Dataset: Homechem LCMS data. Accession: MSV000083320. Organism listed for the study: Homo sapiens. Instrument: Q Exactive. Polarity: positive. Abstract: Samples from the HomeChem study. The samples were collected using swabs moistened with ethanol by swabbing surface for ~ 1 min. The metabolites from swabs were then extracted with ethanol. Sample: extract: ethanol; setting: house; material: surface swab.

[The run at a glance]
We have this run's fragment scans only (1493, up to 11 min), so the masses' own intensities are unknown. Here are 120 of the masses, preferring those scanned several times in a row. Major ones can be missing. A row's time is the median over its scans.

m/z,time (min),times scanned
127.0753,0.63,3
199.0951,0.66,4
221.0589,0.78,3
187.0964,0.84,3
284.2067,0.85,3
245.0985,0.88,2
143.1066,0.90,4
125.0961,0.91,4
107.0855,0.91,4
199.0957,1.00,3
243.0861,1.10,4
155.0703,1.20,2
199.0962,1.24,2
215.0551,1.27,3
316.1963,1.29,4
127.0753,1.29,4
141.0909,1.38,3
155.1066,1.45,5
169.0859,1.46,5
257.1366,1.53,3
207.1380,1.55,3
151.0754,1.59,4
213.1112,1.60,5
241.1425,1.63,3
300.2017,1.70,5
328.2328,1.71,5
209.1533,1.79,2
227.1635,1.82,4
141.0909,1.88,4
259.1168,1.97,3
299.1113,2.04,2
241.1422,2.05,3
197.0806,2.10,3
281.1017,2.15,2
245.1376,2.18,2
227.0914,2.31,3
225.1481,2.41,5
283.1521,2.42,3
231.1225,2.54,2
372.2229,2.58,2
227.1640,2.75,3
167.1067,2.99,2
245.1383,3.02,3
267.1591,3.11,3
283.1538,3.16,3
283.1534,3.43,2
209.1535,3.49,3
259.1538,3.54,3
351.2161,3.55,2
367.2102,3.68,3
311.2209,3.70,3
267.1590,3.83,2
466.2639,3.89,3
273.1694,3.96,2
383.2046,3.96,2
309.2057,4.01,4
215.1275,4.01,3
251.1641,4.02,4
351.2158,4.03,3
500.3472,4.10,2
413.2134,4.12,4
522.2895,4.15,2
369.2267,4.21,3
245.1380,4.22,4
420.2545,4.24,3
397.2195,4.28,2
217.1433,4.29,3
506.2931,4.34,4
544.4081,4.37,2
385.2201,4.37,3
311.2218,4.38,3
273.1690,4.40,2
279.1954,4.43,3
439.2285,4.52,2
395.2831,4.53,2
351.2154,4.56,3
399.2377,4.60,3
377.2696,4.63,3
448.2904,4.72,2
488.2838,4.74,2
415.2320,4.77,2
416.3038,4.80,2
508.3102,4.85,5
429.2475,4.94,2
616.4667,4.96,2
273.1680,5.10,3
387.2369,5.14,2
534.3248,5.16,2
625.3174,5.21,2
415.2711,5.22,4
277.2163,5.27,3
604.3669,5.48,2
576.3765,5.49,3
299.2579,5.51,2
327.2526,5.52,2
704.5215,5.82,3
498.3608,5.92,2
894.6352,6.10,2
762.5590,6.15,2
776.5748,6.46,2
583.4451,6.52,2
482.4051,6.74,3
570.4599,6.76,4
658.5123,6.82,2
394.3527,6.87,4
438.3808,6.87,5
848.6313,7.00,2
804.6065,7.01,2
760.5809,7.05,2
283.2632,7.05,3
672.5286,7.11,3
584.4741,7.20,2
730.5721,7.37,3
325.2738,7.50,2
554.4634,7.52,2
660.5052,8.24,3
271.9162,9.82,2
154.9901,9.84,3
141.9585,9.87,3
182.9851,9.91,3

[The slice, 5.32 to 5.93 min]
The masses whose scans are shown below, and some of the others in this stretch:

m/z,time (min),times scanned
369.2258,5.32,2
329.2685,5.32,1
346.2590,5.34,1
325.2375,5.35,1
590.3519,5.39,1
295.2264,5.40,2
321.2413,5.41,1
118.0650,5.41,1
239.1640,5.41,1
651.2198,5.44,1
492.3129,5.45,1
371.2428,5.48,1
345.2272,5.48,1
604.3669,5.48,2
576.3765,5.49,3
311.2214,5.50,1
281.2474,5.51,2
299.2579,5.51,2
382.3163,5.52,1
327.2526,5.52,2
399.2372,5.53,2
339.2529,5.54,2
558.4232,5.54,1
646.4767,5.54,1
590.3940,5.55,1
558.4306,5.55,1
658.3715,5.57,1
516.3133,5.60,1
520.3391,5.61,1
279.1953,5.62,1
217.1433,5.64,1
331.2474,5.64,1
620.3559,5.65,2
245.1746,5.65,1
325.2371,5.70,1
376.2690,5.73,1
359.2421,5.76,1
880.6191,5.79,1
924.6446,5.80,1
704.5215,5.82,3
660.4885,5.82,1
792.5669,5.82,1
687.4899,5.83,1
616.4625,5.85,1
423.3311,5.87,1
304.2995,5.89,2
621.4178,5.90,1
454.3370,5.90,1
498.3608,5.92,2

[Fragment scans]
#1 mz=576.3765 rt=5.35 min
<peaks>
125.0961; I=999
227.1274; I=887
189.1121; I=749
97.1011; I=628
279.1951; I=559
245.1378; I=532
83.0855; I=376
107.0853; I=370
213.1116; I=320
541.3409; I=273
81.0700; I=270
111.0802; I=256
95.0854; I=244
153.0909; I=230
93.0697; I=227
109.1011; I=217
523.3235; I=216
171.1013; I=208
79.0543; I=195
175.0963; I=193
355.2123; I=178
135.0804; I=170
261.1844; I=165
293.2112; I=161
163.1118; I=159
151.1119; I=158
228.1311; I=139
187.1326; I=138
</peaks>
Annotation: Best ion formula, uncertain: C29H54NO10+. A better scan would help confirm this. Confidence 0.68.
Peak formulas, by exact mass:
- 355.2123 = C19H31O6+
- 293.2112 = C18H29O3+
- 279.1951 = C17H27O3+
- 261.1844 = C17H25O2+
- 245.1378 = C12H21O5+
- 227.1274 = C12H19O4+
- 213.1116 = C11H17O4+
- 189.1121 = C9H17O4+
- 187.1326 = C10H19O3+
- 175.0963 = C8H15O4+
- 171.1013 = C9H15O3+
- 163.1118 = C11H15O+
- 153.0909 = C9H13O2+
- 151.1119 = C10H15O+
- 135.0804 = C9H11O+
- 125.0961 = C8H13O+
- 111.0802 = C7H11O+
- 109.1011 = C8H13+
- 107.0853 = C8H11+
- 97.1011 = C7H13+
- 95.0854 = C7H11+
- 93.0697 = C7H9+
- 83.0855 = C6H11+
- 81.0700 = C6H9+
- 79.0543 = C6H7+

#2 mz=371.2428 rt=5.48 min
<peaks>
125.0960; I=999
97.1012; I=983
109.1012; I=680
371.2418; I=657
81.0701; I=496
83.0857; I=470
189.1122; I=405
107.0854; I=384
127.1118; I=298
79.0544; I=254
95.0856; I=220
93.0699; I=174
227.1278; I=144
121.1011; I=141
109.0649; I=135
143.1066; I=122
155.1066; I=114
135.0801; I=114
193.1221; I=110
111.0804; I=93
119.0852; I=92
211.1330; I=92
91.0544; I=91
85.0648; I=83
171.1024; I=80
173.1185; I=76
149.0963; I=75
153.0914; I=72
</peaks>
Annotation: Best ion formula, uncertain: C20H35O6+. Confidence 0.88.
Peak formulas, by exact mass:
- 371.2418 = C20H35O6+ precursor
- 227.1278 = C12H19O4+
- 211.1330 = C12H19O3+
- 193.1221 = C12H17O2+
- 189.1122 = C9H17O4+
- 171.1024 = C9H15O3+
- 155.1066 = C9H15O2+
- 153.0914 = C9H13O2+
- 149.0963 = C10H13O+
- 143.1066 = C8H15O2+
- 135.0801 = C9H11O+
- 127.1118 = C8H15O+
- 125.0960 = C8H13O+
- 121.1011 = C9H13+
- 119.0852 = C9H11+
- 111.0804 = C7H11O+
- 109.1012 = C8H13+
- 109.0649 = C7H9O+
- 107.0854 = C8H11+
- 97.1012 = C7H13+
- 95.0856 = C7H11+
- 93.0699 = C7H9+
- 91.0544 = C7H7+
- 85.0648 = C5H9O+
- 83.0857 = C6H11+
- 81.0701 = C6H9+
- 79.0544 = C6H7+

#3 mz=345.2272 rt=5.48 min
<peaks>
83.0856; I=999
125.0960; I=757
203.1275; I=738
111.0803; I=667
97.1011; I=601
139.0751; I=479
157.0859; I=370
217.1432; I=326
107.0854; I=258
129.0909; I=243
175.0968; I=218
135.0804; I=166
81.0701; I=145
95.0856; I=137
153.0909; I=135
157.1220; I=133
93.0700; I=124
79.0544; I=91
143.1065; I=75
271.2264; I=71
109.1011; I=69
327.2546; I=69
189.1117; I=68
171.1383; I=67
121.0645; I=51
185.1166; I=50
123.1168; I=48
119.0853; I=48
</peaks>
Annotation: Likely formula C18H32O6 ([M+H]+, ion C18H33O6+). Confidence 0.96.
Peak formulas, by exact mass:
- 271.2264 = C16H31O3+ (C2H2O3 lost)
- 217.1432 = C11H21O4+
- 203.1275 = C10H19O4+
- 189.1117 = C9H17O4+
- 185.1166 = C10H17O3+
- 175.0968 = C8H15O4+
- 171.1383 = C10H19O2+
- 157.1220 = C9H17O2+
- 157.0859 = C8H13O3+
- 153.0909 = C9H13O2+
- 143.1065 = C8H15O2+
- 139.0751 = C8H11O2+
- 135.0804 = C9H11O+
- 129.0909 = C7H13O2+
- 125.0960 = C8H13O+
- 123.1168 = C9H15+
- 121.0645 = C8H9O+
- 119.0853 = C9H11+
- 111.0803 = C7H11O+
- 109.1011 = C8H13+
- 107.0854 = C8H11+
- 97.1011 = C7H13+
- 95.0856 = C7H11+
- 93.0700 = C7H9+
- 83.0856 = C6H11+
- 81.0701 = C6H9+
- 79.0544 = C6H7+

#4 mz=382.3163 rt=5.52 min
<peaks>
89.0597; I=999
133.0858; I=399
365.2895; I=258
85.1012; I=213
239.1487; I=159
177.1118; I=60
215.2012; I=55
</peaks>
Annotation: Likely formula C19H40O6 ([M+NH4]+, ion C19H44NO6+). Confidence 1.00. Class: Organooxygen compounds.
Peak formulas, by exact mass:
- 365.2895 = C19H41O6+ (NH3 lost)
- 239.1487 = C10H23O6+
- 177.1118 = C8H17O4+
- 133.0858 = C6H13O3+
- 89.0597 = C4H9O2+
- 85.1012 = C6H13+

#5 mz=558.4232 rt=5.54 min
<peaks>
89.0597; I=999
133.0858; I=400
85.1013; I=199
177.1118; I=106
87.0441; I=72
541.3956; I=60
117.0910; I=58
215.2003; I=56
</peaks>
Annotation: [M+NH4]+ of C27H56O10; best candidate, uncertain: CCCCCCCCCOCCOCCOCCOCCOCCOCCOCCOCCOCCO. Confidence 0.70. Class: Organooxygen compounds.
Candidates for C27H56O10 [M+NH4]+, with the chance of each:
- 70% CCCCCCCCCOCCOCCOCCOCCOCCOCCOCCOCCOCCO
- 30% not listed
Peak formulas, by exact mass:
- 541.3956 = C27H57O10+ (NH3 lost)
- 215.2003 = C13H27O2+
- 177.1118 = C8H17O4+
- 133.0858 = C6H13O3+
- 117.0910 = C6H13O2+
- 89.0597 = C4H9O2+
- 87.0441 = C4H7O2+
- 85.1013 = C6H13+

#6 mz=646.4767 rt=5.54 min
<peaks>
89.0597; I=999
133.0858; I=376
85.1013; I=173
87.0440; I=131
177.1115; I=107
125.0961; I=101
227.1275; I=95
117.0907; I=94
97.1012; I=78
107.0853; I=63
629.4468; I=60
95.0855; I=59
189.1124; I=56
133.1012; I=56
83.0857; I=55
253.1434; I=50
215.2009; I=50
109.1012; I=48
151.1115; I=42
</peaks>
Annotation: [M+NH4]+ of C31H64O12; a weak lead is CCCCCCCCCOCCOCCOCCOCCOCCOCCOCCOCCOCCOCCOCCO or something close to it. Confidence 0.51.
Candidates for C31H64O12 [M+NH4]+, with the chance of each:
- 36% CCCCCCCCCOCCOCCOCCOCCOCCOCCOCCOCCOCCOCCOCCO
- 64% not listed
Peak formulas, by exact mass:
- 629.4468 = C31H65O12+ (NH3 lost)
- 253.1434 = C14H21O4+
- 227.1275 = C12H19O4+
- 215.2009 = C13H27O2+
- 189.1124 = C9H17O4+
- 177.1115 = C8H17O4+
- 151.1115 = C10H15O+
- 133.1012 = C10H13+
- 133.0858 = C6H13O3+
- 125.0961 = C8H13O+
- 117.0907 = C6H13O2+
- 109.1012 = C8H13+
- 107.0853 = C8H11+
- 97.1012 = C7H13+
- 95.0855 = C7H11+
- 89.0597 = C4H9O2+
- 87.0440 = C4H7O2+
- 85.1013 = C6H13+
- 83.0857 = C6H11+

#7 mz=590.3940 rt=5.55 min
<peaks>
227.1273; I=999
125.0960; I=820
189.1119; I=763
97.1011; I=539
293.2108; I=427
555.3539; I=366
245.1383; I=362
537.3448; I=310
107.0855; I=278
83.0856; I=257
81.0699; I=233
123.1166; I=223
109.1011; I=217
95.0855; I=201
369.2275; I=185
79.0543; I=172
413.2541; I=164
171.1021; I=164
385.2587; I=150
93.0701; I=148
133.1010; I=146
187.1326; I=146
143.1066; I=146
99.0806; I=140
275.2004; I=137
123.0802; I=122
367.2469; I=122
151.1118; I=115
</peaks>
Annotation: By mass alone: 171.1021 C9H15O3+, 151.1118 C10H15O+, 143.1066 C8H15O2+, 133.1010 C10H13+, 125.0960 C8H13O+, 123.1166 C9H15+, 123.0802 C8H11O+, 109.1011 C8H13+, 107.0855 C8H11+, 99.0806 C6H11O+, 97.1011 C7H13+, 95.0855 C7H11+, 93.0701 C7H9+, 83.0856 C6H11+, 81.0699 C6H9+, 79.0543 C6H7+.

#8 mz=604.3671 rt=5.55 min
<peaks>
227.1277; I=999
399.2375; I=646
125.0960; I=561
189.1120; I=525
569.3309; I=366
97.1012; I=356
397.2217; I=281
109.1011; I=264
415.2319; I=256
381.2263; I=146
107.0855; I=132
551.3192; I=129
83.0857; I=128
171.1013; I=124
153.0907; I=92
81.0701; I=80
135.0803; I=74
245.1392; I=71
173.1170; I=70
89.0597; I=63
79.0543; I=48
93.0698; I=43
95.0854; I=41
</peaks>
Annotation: Best ion formula, uncertain: C30H54NO11+.
Peak formulas, by exact mass:
- 569.3309 = C30H49O10+ (H2O + NH3 lost)
- 551.3192 = C30H47O9+ (2 H2O + NH3 lost)
- 415.2319 = C21H35O8+
- 399.2375 = C21H35O7+
- 397.2217 = C21H33O7+
- 381.2263 = C21H33O6+
- 245.1392 = C12H21O5+
- 227.1277 = C12H19O4+
- 189.1120 = C9H17O4+
- 173.1170 = C9H17O3+
- 171.1013 = C9H15O3+
- 153.0907 = C9H13O2+
- 135.0803 = C9H11O+
- 125.0960 = C8H13O+
- 109.1011 = C8H13+
- 107.0855 = C8H11+
- 97.1012 = C7H13+
- 95.0854 = C7H11+
- 93.0698 = C7H9+
- 89.0597 = C4H9O2+
- 83.0857 = C6H11+
- 81.0701 = C6H9+
- 79.0543 = C6H7+

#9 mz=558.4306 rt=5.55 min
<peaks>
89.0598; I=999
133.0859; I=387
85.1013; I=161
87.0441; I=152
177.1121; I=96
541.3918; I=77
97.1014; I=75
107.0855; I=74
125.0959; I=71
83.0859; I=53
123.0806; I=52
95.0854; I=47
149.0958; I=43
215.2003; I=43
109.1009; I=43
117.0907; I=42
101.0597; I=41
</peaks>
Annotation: By mass alone: 133.0859 C6H13O3+, 125.0959 C8H13O+, 123.0806 C8H11O+, 107.0855 C8H11+, 97.1014 C7H13+, 89.0598 C4H9O2+, 87.0441 C4H7O2+, 85.1013 C6H13+, 83.0859 C6H11+.

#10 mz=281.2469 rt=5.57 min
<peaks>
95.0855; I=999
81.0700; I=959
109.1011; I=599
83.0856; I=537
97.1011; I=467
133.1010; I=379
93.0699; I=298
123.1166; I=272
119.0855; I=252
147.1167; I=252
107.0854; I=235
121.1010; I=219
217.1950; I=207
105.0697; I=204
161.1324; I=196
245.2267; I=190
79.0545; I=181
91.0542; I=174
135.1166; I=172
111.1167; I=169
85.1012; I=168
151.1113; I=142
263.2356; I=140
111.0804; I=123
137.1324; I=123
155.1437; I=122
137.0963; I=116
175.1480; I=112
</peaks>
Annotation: Composition C18H33O2+; not identified further. Confidence 1.00. Class: Fatty Acyls.
Peak formulas, by exact mass:
- 245.2267 = C18H29+ (2 H2O lost)
- 217.1950 = C16H25+
- 155.1437 = C10H19O+
- 151.1113 = C10H15O+
- 147.1167 = C11H15+
- 137.1324 = C10H17+
- 137.0963 = C9H13O+
- 135.1166 = C10H15+
- 133.1010 = C10H13+
- 123.1166 = C9H15+
- 121.1010 = C9H13+
- 119.0855 = C9H11+
- 111.1167 = C8H15+
- 111.0804 = C7H11O+
- 109.1011 = C8H13+
- 107.0854 = C8H11+
- 105.0697 = C8H9+
- 97.1011 = C7H13+
- 95.0855 = C7H11+
- 93.0699 = C7H9+
- 91.0542 = C7H7+
- 85.1012 = C6H13+
- 83.0856 = C6H11+
- 81.0700 = C6H9+
- 79.0545 = C6H7+

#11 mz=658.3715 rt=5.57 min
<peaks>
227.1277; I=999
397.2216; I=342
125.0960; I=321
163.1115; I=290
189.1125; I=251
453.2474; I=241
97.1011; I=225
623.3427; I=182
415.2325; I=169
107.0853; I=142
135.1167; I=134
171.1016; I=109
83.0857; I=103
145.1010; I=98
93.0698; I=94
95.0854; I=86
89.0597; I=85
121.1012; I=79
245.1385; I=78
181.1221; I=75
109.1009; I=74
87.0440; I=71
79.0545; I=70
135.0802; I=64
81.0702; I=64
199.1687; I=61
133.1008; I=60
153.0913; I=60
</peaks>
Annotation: By mass alone: 171.1016 C9H15O3+, 163.1115 C11H15O+, 153.0913 C9H13O2+, 145.1010 C11H13+, 135.1167 C10H15+, 135.0802 C9H11O+, 133.1008 C10H13+, 125.0960 C8H13O+, 121.1012 C9H13+, 109.1009 C8H13+, 107.0853 C8H11+, 97.1011 C7H13+, 95.0854 C7H11+, 93.0698 C7H9+, 89.0597 C4H9O2+, 87.0440 C4H7O2+, 83.0857 C6H11+, 81.0702 C6H9+, 79.0545 C6H7+.

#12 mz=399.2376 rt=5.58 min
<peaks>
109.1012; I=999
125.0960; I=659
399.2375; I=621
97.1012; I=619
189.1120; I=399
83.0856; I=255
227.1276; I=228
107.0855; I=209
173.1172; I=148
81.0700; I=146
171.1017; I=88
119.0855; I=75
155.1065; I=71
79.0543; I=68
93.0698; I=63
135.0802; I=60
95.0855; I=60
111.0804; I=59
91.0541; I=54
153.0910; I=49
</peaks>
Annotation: Composition C21H35O7+; not identified further. Possibly formed in the source. Confidence 0.94.
Peak formulas, by exact mass:
- 399.2375 = C21H35O7+ precursor
- 227.1276 = C12H19O4+
- 189.1120 = C9H17O4+
- 173.1172 = C9H17O3+
- 171.1017 = C9H15O3+
- 155.1065 = C9H15O2+
- 153.0910 = C9H13O2+
- 135.0802 = C9H11O+
- 125.0960 = C8H13O+
- 119.0855 = C9H11+
- 111.0804 = C7H11O+
- 109.1012 = C8H13+
- 107.0855 = C8H11+
- 97.1012 = C7H13+
- 95.0855 = C7H11+
- 93.0698 = C7H9+
- 91.0541 = C7H7+
- 83.0856 = C6H11+
- 81.0700 = C6H9+
- 79.0543 = C6H7+

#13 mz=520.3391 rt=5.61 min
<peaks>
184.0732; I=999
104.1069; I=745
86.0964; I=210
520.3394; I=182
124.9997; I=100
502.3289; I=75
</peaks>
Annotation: lysophosphatidylcholine; LPC 18:2; C26H50NO7P; [M+H]+.
Peak formulas, by exact mass:
- 520.3394 = C26H51NO7P+ precursor
- 502.3289 = C26H49NO6P+ (H2O lost)
- 184.0732 = C5H15NO4P+
- 124.9997 = C2H6O4P+
- 104.1069 = C5H14NO+
- 86.0964 = C5H12N+

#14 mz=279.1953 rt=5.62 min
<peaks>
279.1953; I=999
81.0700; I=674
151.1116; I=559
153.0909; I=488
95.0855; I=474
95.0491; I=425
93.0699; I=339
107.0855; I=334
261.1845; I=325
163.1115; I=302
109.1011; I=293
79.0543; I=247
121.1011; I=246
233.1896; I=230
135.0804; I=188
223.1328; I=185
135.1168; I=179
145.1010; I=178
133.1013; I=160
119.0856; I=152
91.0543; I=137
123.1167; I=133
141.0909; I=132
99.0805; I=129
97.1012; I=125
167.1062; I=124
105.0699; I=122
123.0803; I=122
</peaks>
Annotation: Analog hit: FA 18:3;O2 | [M+H-H2O]+ | delta -14.0157 | -CH2. (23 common, 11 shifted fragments) Ion formula C17H27O3+. Treat the relationship as a lead only.
Peak formulas, by exact mass:
- 279.1953 = C17H27O3+ precursor
- 261.1845 = C17H25O2+ (H2O lost)
- 223.1328 = C13H19O3+ (C4H8 lost)
- 163.1115 = C11H15O+
- 153.0909 = C9H13O2+
- 151.1116 = C10H15O+
- 145.1010 = C11H13+
- 135.1168 = C10H15+
- 135.0804 = C9H11O+
- 133.1013 = C10H13+
- 123.0803 = C8H11O+
- 121.1011 = C9H13+
- 119.0856 = C9H11+
- 109.1011 = C8H13+
- 107.0855 = C8H11+
- 105.0699 = C8H9+
- 99.0805 = C6H11O+
- 97.1012 = C7H13+
- 95.0855 = C7H11+
- 95.0491 = C6H7O+
- 93.0699 = C7H9+
- 91.0543 = C7H7+
- 81.0700 = C6H9+
- 79.0543 = C6H7+

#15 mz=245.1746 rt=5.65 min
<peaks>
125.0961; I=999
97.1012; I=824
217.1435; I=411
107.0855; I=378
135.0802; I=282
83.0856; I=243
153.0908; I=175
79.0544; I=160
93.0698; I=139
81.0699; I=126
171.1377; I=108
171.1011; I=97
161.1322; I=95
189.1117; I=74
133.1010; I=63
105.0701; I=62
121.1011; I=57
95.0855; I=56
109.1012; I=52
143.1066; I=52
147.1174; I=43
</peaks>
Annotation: [M+H]+, C13H24O4, CCOC(=O)CCCCCCCC(=O)OCC, Diethyl azelate [level 2]. Compound class: Lipids and lipid-like molecules / Fatty Acyls.
Peak formulas, by exact mass:
- 217.1435 = C11H21O4+ (C2H4 lost)
- 171.1377 = C10H19O2+ (*CCCCCCCC(=O)OCC)
- 171.1011 = C9H15O3+ (C4H10O lost)
- 143.1066 = C8H15O2+ (*CCCCCC(=O)OCC)
- 125.0961 = C8H13O+
- 109.1012 = C8H13+
- 107.0855 = C8H11+
- 97.1012 = C7H13+
- 95.0855 = C7H11+
- 93.0698 = C7H9+
- 83.0856 = C6H11+
- 81.0699 = C6H9+

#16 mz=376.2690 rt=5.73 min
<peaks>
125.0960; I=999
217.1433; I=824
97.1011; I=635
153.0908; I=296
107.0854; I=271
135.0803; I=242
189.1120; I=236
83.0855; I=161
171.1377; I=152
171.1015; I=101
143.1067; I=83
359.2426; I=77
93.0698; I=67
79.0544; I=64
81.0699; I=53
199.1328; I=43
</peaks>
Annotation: Likely formula C19H34O6 ([M+NH4]+, ion C19H38NO6+). Confidence 0.97.
Candidates for C19H34O6 [M+NH4]+, with the chance of each:
- 17% CCOC(=O)CCCCCCCC(=O)OCCCCCCCC(=O)O (in silico)
- 3% CCOC(=O)CCCCCCCOC(=O)CCCCCCCC(=O)O (in silico)
- 80% not listed
Peak formulas, by exact mass:
- 359.2426 = C19H35O6+ (NH3 lost)
- 217.1433 = C11H21O4+
- 199.1328 = C11H19O3+
- 189.1120 = C9H17O4+
- 171.1377 = C10H19O2+
- 171.1015 = C9H15O3+
- 153.0908 = C9H13O2+
- 143.1067 = C8H15O2+
- 135.0803 = C9H11O+
- 125.0960 = C8H13O+
- 107.0854 = C8H11+
- 97.1011 = C7H13+
- 93.0698 = C7H9+
- 83.0855 = C6H11+
- 81.0699 = C6H9+
- 79.0544 = C6H7+

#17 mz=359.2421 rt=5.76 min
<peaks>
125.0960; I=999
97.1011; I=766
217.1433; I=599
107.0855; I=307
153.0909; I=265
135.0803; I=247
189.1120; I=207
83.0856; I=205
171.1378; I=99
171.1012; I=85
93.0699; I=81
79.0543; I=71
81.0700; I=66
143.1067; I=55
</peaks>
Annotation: Comes out with scan 16, and the two masses fit one molecule, C19H34O6, as [M+NH4]+ there and [M+H]+ here. The ion is then C19H35O6+.
Candidates for C19H34O6 [M+H]+, with the chance of each:
- 15% CCOC(=O)CCCCCCCC(=O)OCCCCCCCC(=O)O (in silico)
- 4% CCOC(=O)CCCCCCCOC(=O)CCCCCCCC(=O)O (in silico)
- 81% not listed
Peak formulas, by exact mass:
- 217.1433 = C11H21O4+
- 189.1120 = C9H17O4+
- 171.1378 = C10H19O2+
- 171.1012 = C9H15O3+
- 153.0909 = C9H13O2+
- 143.1067 = C8H15O2+
- 135.0803 = C9H11O+
- 125.0960 = C8H13O+
- 107.0855 = C8H11+
- 97.1011 = C7H13+
- 93.0699 = C7H9+
- 83.0856 = C6H11+
- 81.0700 = C6H9+
- 79.0543 = C6H7+

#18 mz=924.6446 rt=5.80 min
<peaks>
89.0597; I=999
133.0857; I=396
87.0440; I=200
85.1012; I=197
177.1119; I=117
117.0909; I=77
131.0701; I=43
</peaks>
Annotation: [M+NH4]+ of C44H90O18; a weak lead is CCCCCCCCCCOCCOCCOCCOCCOCCOCCOCCOCCOCCOCCOCCOCCOCCOCCOCCOCCOCCO or something close to it. Confidence 0.52.
Candidates for C44H90O18 [M+NH4]+, with the chance of each:
- 41% CCCCCCCCCCOCCOCCOCCOCCOCCOCCOCCOCCOCCOCCOCCOCCOCCOCCOCCOCCOCCO
- 59% not listed
Peak formulas, by exact mass:
- 177.1119 = C8H17O4+
- 133.0857 = C6H13O3+
- 131.0701 = C6H11O3+
- 117.0909 = C6H13O2+
- 89.0597 = C4H9O2+
- 87.0440 = C4H7O2+
- 85.1012 = C6H13+

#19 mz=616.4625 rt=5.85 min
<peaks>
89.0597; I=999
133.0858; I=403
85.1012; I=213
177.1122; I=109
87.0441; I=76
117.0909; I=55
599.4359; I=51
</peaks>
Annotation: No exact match. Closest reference: Polidocanol, CCCCCCCCCCCCOCCOCCOCCOCCOCCOCCOCCOCCOCCO ([M+NH4]+ 600.4681), shifted by +15.9949 (+O). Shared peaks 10, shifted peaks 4. So [M+NH4]+ of C30H62O11. Suggests an extra oxygen (hydroxylated or oxidized form). Treat the relationship as a lead only.
Peak formulas, by exact mass:
- 599.4359 = C30H63O11+ (NH3 lost)
- 177.1122 = C8H17O4+
- 133.0858 = C6H13O3+
- 117.0909 = C6H13O2+
- 89.0597 = C4H9O2+
- 87.0441 = C4H7O2+
- 85.1012 = C6H13+

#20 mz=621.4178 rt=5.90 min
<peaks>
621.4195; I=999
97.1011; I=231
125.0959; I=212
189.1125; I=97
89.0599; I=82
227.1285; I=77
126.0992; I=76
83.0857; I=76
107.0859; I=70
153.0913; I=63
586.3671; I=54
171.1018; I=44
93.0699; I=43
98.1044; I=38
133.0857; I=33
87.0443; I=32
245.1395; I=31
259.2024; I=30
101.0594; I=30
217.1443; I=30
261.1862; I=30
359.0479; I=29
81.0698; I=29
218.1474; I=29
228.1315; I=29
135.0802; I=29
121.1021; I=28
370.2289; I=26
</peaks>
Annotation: Appears at about the same time as scan 19, and the two masses fit one molecule, C30H62O11, as [M+NH4]+ there and [M+Na]+ here. [M+Na]+ of C30H62O11; a weak lead is CCCCCCCCCCOCCOCCOCCOCCOCCOCCOCCOCCOCCOCCO or something close to it. This ion alone may not settle the call. Confidence 0.53.
Peak formulas, by exact mass:
- 621.4195 = C30H62NaO11+ precursor
- 227.1285 = C12H19O4+
- 217.1443 = C11H21O4+
- 189.1125 = C9H17O4+
- 171.1018 = C9H15O3+
- 153.0913 = C9H13O2+
- 135.0802 = C9H11O+
- 133.0857 = C6H13O3+
- 125.0959 = C8H13O+
- 121.1021 = C9H13+
- 107.0859 = C8H11+
- 101.0594 = C5H9O2+
- 97.1011 = C7H13+
- 93.0699 = C7H9+
- 89.0599 = C4H9O2+
- 87.0443 = C4H7O2+
- 83.0857 = C6H11+
- 81.0698 = C6H9+

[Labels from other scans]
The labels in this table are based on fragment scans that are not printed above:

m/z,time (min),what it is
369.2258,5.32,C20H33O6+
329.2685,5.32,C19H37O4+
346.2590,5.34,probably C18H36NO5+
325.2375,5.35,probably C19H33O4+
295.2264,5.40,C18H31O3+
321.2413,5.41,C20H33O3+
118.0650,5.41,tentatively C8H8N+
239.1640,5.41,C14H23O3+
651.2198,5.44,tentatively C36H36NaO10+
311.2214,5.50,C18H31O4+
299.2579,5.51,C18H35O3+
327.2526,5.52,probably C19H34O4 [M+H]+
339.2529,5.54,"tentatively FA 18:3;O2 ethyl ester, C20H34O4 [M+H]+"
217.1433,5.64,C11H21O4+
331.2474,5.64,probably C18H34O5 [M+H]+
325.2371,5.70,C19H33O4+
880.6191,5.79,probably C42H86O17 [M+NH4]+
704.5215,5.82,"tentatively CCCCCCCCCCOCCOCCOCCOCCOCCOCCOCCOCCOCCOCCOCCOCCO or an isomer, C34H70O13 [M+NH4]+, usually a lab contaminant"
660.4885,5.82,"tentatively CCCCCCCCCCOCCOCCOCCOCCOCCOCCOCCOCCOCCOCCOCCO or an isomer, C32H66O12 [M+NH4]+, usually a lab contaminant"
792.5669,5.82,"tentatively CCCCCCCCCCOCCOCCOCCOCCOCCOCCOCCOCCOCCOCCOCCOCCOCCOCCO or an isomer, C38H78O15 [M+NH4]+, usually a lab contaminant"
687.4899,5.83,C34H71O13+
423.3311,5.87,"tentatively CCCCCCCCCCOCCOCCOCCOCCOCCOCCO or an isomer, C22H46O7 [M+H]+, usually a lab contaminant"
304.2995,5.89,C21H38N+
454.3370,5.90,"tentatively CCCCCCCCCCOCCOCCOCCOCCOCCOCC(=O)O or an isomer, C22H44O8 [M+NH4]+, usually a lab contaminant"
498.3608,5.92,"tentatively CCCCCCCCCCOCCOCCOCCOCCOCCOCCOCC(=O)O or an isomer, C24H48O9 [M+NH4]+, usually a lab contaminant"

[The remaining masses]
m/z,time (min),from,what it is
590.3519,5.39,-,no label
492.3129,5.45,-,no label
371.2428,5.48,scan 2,tentatively C20H35O6+
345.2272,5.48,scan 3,probably C18H32O6 [M+H]+
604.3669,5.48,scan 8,tentatively C30H54NO11+
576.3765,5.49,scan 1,tentatively C29H54NO10+
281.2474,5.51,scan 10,C18H33O2+
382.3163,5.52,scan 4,probably C19H40O6 [M+NH4]+
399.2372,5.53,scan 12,C21H35O7+
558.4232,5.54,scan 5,"tentatively CCCCCCCCCOCCOCCOCCOCCOCCOCCOCCOCCOCCO, C27H56O10 [M+NH4]+, usually a lab contaminant"
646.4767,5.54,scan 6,"tentatively CCCCCCCCCOCCOCCOCCOCCOCCOCCOCCOCCOCCOCCOCCO or an isomer, C31H64O12 [M+NH4]+, usually a lab contaminant"
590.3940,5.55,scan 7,no label
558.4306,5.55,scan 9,no label
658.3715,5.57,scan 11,no label
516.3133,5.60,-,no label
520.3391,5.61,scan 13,"LPC 18:2, C26H50NO7P [M+H]+"
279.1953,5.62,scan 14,C17H27O3+
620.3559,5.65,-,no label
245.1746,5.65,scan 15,"putatively Diethyl azelate, C13H24O4 [M+H]+, usually a lab contaminant"
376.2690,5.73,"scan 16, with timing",probably [M+NH4]+ of the molecule that gives 359.2421 (C19H34O6)
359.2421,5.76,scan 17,probably C19H34O6 [M+H]+
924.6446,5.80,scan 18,"tentatively CCCCCCCCCCOCCOCCOCCOCCOCCOCCOCCOCCOCCOCCOCCOCCOCCOCCOCCOCCOCCO or an isomer, C44H90O18 [M+NH4]+, usually a lab contaminant"
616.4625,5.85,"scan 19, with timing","probably [M+NH4]+ of the molecule that gives 621.4178 (tentatively CCCCCCCCCCOCCOCCOCCOCCOCCOCCOCCOCCOCCOCCO or an isomer), usually a lab contaminant"
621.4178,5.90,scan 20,"tentatively CCCCCCCCCCOCCOCCOCCOCCOCCOCCOCCOCCOCCOCCO or an isomer, C30H62O11 [M+Na]+, usually a lab contaminant"

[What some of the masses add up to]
- At 5.76 min, 2 masses probably come from one molecule, C19H34O6: 359.2421 [M+H]+ and 376.2690 [M+NH4]+.
- At 5.90 min, 2 masses probably come from one molecule, tentatively CCCCCCCCCCOCCOCCOCCOCCOCCOCCOCCOCCOCCOCCO or an isomer (C30H62O11), usually a lab contaminant: 621.4178 [M+Na]+ and 616.4625 [M+NH4]+.